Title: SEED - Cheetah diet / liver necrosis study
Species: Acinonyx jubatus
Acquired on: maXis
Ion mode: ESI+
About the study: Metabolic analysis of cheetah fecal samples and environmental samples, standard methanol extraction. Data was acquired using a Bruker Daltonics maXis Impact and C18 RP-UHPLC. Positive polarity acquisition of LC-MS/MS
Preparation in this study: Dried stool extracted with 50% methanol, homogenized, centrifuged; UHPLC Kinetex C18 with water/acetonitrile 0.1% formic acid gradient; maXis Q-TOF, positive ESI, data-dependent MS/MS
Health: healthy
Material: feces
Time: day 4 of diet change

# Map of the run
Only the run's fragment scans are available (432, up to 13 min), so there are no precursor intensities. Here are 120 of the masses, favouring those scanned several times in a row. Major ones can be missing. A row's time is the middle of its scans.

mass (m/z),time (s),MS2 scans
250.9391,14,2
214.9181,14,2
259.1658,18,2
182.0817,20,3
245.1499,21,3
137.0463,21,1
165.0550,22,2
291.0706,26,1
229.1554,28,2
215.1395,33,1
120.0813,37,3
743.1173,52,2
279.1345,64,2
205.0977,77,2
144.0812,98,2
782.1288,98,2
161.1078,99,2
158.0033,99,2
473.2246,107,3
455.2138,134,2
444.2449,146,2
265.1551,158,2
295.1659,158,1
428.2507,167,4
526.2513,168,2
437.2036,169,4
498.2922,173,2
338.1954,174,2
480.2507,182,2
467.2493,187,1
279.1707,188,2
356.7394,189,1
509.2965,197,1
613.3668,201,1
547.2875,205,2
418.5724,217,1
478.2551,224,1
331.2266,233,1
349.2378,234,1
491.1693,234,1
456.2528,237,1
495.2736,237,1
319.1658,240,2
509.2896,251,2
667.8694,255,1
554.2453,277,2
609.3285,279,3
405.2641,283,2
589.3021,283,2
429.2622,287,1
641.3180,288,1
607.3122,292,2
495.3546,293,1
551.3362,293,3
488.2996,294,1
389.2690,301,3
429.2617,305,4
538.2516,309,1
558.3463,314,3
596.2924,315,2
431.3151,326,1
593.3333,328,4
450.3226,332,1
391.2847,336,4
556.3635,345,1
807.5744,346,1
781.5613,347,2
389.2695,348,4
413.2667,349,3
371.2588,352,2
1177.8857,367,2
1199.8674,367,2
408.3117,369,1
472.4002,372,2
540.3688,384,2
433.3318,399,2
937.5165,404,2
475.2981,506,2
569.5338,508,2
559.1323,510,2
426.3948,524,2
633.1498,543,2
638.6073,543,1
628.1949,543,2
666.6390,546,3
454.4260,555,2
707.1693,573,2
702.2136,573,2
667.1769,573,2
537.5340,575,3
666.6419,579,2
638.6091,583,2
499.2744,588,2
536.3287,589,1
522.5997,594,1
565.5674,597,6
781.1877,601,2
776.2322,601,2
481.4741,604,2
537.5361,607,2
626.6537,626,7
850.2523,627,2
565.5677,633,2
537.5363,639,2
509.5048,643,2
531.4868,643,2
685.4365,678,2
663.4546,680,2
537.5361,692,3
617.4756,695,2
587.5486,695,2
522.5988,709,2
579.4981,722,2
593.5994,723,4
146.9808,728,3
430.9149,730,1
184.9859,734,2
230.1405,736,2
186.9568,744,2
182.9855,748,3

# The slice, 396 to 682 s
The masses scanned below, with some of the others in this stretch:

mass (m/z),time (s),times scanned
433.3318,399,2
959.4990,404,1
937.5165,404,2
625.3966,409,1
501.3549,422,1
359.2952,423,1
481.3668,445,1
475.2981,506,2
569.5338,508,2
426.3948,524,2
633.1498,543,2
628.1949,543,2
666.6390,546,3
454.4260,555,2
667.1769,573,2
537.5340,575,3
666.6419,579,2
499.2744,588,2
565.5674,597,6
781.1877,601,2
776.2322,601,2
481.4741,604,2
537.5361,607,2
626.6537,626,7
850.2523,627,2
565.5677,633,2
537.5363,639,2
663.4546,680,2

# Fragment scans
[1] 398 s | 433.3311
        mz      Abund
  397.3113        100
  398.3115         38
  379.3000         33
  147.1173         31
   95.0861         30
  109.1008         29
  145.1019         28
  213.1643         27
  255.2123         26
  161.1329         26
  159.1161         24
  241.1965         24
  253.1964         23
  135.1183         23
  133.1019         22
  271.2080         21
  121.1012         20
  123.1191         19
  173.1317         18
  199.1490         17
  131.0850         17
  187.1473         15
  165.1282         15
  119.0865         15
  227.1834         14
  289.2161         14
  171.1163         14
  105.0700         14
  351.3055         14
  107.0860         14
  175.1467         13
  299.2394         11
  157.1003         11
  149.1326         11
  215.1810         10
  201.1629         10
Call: Composition C27H45O4+; not identified further.
Peaks:
  m/z 95.0861 C7H11+
  m/z 105.0700 C8H9+
  m/z 107.0860 C8H11+
  m/z 109.1008 C8H13+
  m/z 119.0865 C9H11+
  m/z 121.1012 C9H13+
  m/z 131.0850 C10H11+
  m/z 133.1019 C10H13+
  m/z 145.1019 C11H13+
  m/z 147.1173 C11H15+
  m/z 149.1326 C11H17+
  m/z 161.1329 C12H17+
  m/z 165.1282 C11H17O+
  m/z 199.1490 C15H19+
  m/z 213.1643 C16H21+
  m/z 215.1810 C16H23+
  m/z 241.1965 C18H25+
  m/z 255.2123 C19H27+
  m/z 289.2161 C19H29O2+
  m/z 299.2394 C21H31O+
  m/z 351.3055 C26H39+
  m/z 379.3000 C27H39O+
  m/z 397.3113 C27H41O2+
Candidates, with the chance of each:
  3beta,4beta-dihydroxycholest-5-en-26-oate, CC(CCCC(C)C1CCC2C3CC=C4C(O)C(O)CCC4(C)C3CCC12C)C(=O)O as [M+H]+ (0.05)
  trihydroxycholestanoic acid, CC(CCCC(C)C1CCC2C3C(O)CC4CC(O)CCC4(C)C3CC(O)C12C)C(=O)O as [M+H-H2O]+ (0.04)
  CC(CCCC(C)C1CC(O)C2C3C(O)CC4CC(O)CCC4(C)C3CCC12C)C(=O)O as [M+H-H2O]+ (0.03)
  CC(CCCC(C)C1C(O)CC2C3C(O)CC4CC(O)CCC4(C)C3CCC21C)C(=O)O as [M+H-H2O]+ (0.03)
  not listed (0.85)

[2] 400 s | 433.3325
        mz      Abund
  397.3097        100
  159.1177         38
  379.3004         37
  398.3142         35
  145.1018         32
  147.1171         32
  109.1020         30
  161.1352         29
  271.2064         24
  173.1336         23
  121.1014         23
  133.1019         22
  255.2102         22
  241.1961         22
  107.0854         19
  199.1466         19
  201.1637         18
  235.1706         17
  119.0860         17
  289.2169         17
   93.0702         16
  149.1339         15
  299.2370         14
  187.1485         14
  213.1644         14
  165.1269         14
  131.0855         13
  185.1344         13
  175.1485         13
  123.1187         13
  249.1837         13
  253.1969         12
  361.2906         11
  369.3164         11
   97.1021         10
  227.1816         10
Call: Composition C27H45O4+; not identified further.
Peaks:
  m/z 93.0702 C7H9+
  m/z 97.1021 C7H13+
  m/z 107.0854 C8H11+
  m/z 109.1020 C8H13+
  m/z 119.0860 C9H11+
  m/z 121.1014 C9H13+
  m/z 131.0855 C10H11+
  m/z 133.1019 C10H13+
  m/z 145.1018 C11H13+
  m/z 147.1171 C11H15+
  m/z 149.1339 C11H17+
  m/z 159.1177 C12H15+
  m/z 165.1269 C11H17O+
  m/z 173.1336 C13H17+
  m/z 175.1485 C13H19+
  m/z 187.1485 C14H19+
  m/z 201.1637 C15H21+
  m/z 213.1644 C16H21+
  m/z 235.1706 C15H23O2+
  m/z 241.1961 C18H25+
  m/z 255.2102 C19H27+
  m/z 271.2064 C19H27O+
  m/z 289.2169 C19H29O2+
  m/z 299.2370 C21H31O+
  m/z 361.2906 C27H37+
  m/z 369.3164 C26H41O+
  m/z 379.3004 C27H39O+
  m/z 397.3097 C27H41O2+

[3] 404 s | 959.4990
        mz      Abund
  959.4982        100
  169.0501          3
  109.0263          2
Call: Ion C49H76NaO17+, likely [M+Na]+ of C49H76O17; structure open. Another ion of the same compound would help confirm this.
Peaks:
  m/z 109.0263 C4H6NaO2+
  m/z 169.0501 C8H9O4+
  m/z 959.4982 C49H76NaO17+ (precursor)

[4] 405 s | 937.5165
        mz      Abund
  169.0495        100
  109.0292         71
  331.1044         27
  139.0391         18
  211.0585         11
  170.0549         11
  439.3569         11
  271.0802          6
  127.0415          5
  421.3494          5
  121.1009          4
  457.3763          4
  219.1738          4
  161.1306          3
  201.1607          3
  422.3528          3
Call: Elutes with scan 3, and together they fit one molecule, C49H76O17, as [M+Na]+ there and [M+H]+ here. That would make the ion C49H77O17+.
Peaks:
  m/z 109.0292 C6H5O2+
  m/z 121.1009 C9H13+
  m/z 139.0391 C7H7O3+
  m/z 169.0495 C8H9O4+
  m/z 331.1044 C14H19O9+
  m/z 421.3494 C30H45O+
  m/z 439.3569 C30H47O2+

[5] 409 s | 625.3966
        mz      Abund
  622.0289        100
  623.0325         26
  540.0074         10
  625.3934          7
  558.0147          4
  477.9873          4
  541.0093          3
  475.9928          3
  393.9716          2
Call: Best ion formula, uncertain: C34H57O10+. This spectrum alone may not be enough to confirm it. Much of the strong signal is not assigned to this ion.

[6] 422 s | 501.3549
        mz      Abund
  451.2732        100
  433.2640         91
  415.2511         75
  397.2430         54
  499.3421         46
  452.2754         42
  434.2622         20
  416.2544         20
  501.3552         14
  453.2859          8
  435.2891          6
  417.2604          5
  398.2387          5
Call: Composition C29H50NaO5+; not identified further. Another ion of the same compound would help confirm this. Much of the strong signal is not assigned to this ion.

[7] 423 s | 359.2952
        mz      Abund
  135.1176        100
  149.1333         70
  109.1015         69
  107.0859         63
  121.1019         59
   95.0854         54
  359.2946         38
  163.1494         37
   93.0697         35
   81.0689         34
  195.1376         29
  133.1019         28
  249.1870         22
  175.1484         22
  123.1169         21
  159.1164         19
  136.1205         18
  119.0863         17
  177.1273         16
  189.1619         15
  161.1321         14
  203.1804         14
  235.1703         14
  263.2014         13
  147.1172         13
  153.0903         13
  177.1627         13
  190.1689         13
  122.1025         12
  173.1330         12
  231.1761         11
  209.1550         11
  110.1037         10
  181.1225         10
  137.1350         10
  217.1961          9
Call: [M+H-H2O]+ of C24H40O3; best candidate, uncertain: Lithocholic acid, CC(CCC(=O)O)C1CCC2C3CCC4CC(O)CCC4(C)C3CCC12C.
Peaks:
  m/z 93.0697 C7H9+
  m/z 95.0854 C7H11+
  m/z 107.0859 C8H11+
  m/z 109.1015 C8H13+
  m/z 119.0863 C9H11+
  m/z 121.1019 C9H13+
  m/z 123.1169 C9H15+
  m/z 133.1019 C10H13+
  m/z 135.1176 C10H15+
  m/z 147.1172 C11H15+
  m/z 149.1333 C11H17+
  m/z 159.1164 C12H15+
  m/z 161.1321 C12H17+
  m/z 163.1494 C12H19+
  m/z 173.1330 C13H17+
  m/z 175.1484 C13H19+
  m/z 177.1273 C12H17O+
  m/z 181.1225 C11H17O2+
  m/z 195.1376 C12H19O2+
  m/z 203.1804 C15H23+
  m/z 209.1550 C13H21O2+
  m/z 217.1961 C16H25+
  m/z 231.1761 C16H23O+
  m/z 235.1703 C15H23O2+
  m/z 263.2014 C17H27O2+
  m/z 359.2946 C24H39O2+ (precursor)
Candidates for C24H40O3 [M+H-H2O]+, with the chance of each:
  Lithocholic acid, CC(CCC(=O)O)C1CCC2C3CCC4CC(O)CCC4(C)C3CCC12C (0.60)
  CC(CCC(=O)O)C1CCC2C3CCC4CCCC(O)C4(C)C3CCC12C (0.04)
  7alpha-Hydroxy-5beta-cholan-24-oic Acid, CC(CCC(=O)O)C1CCC2C3C(O)CC4CCCCC4(C)C3CCC12C (0.03)
  not listed (0.33)

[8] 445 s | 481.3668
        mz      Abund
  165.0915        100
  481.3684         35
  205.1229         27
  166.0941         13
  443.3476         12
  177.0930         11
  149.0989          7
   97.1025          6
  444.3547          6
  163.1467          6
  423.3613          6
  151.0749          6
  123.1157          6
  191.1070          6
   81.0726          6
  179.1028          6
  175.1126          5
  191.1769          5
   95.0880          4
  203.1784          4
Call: Ion C30H50NaO3+, likely [M+Na]+ of C30H50O3; structure open. This scan alone may not settle the call.
Peaks:
  m/z 151.0749 C9H11O2+
  m/z 165.0915 C10H13O2+
  m/z 175.1126 C12H15O+
  m/z 191.1070 C12H15O2+
  m/z 205.1229 C13H17O2+
  m/z 481.3684 C30H50NaO3+ (precursor)

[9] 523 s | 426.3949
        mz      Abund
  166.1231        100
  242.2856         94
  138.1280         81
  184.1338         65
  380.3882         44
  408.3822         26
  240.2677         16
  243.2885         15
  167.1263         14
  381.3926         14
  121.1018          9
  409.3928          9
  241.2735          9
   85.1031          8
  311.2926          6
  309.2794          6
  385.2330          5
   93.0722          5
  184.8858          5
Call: Ion C26H52NO3+, likely [M+H]+ of C26H51NO3; structure open.
Peaks:
  m/z 121.1018 C9H13+
  m/z 138.1280 C9H16N+
  m/z 166.1231 C10H16NO+
  m/z 184.1338 C10H18NO2+
  m/z 242.2856 C16H36N+
  m/z 309.2794 C20H37O2+
  m/z 380.3882 C25H50NO+
Candidates for C26H51NO3 [M+H]+, with the chance of each:
  CCCCCCCCCCCCCCCCNC(=O)CCCCCCCCC(=O)O (in silico) (0.18)
  not listed (0.82)

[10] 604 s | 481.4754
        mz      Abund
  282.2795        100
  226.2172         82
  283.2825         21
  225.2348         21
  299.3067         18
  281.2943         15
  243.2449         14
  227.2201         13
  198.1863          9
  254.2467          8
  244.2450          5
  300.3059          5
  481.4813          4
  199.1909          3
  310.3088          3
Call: Ion C30H61N2O2+, likely [M+H]+ of C30H60N2O2; structure open.
Peaks:
  m/z 198.1863 C12H24NO+
  m/z 226.2172 C14H28NO+
  m/z 243.2449 C14H31N2O+
  m/z 282.2795 C18H36NO+
  m/z 299.3067 C18H39N2O+
Candidates for C30H60N2O2 [M+H]+, with the chance of each:
  CCCCCCCCCCCCCCCC(=O)NCCNC(=O)CCCCCCCCCCC (in silico) (0.18)
  not listed (0.82)

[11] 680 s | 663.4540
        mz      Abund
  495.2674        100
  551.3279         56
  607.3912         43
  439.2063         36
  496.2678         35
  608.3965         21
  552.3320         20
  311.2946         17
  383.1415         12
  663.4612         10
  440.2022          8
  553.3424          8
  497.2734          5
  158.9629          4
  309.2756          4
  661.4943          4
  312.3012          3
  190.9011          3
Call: Neutral formula C42H63O4P ([M+H]+); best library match Tris(2,4-di-tert-butylphenyl)phosphate, SMILES CC(C)(C)c1ccc(OP(=O)(Oc2ccc(C(C)(C)C)cc2C(C)(C)C)Oc2ccc(C(C)(C)C)cc2C(C)(C)C)c(C(C)(C)C)c1.
Peaks:
  m/z 383.1415 C22H24O4P+
  m/z 439.2063 C26H32O4P+
  m/z 495.2674 C30H40O4P+
  m/z 551.3279 C34H48O4P+
  m/z 607.3912 C38H56O4P+
  m/z 663.4612 C42H64O4P+ (precursor)

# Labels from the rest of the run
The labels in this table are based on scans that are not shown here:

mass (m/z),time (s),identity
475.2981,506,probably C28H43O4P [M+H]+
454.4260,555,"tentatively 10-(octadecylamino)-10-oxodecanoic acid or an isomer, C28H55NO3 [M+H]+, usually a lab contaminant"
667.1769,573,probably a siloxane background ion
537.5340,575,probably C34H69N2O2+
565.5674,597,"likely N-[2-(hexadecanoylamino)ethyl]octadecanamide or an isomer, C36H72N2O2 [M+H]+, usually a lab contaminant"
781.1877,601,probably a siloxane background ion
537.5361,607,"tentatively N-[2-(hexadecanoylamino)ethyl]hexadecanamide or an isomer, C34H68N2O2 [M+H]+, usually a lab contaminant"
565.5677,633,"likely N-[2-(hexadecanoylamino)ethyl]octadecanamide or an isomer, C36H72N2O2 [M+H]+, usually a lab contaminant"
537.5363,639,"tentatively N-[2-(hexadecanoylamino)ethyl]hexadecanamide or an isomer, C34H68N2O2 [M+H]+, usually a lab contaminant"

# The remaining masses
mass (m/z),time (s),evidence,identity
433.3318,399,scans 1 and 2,C27H45O4+
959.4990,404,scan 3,probably C49H76O17 [M+Na]+
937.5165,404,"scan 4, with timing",probably [M+H]+ of the molecule that gives 959.4990 (C49H76O17)
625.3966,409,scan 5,tentatively C34H57O10+ (the spectrum may be mixed)
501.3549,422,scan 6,probably C29H50NaO5+ (the spectrum may be mixed)
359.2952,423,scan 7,"tentatively Lithocholic acid, C24H40O3 [M+H-H2O]+"
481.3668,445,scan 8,probably C30H50O3 [M+Na]+
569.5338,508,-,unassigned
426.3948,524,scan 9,probably C26H51NO3 [M+H]+
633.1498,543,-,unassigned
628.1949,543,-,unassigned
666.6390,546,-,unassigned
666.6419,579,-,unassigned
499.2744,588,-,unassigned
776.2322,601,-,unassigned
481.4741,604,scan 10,probably C30H60N2O2 [M+H]+
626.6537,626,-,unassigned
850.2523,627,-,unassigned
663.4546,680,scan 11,"putatively Tris(2,4-di-tert-butylphenyl)phosphate, C42H63O4P [M+H]+, usually a lab contaminant"

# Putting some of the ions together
- At 404 s, 2 masses probably come from one molecule, C49H76O17: 959.4990 [M+Na]+ and 937.5165 [M+H]+.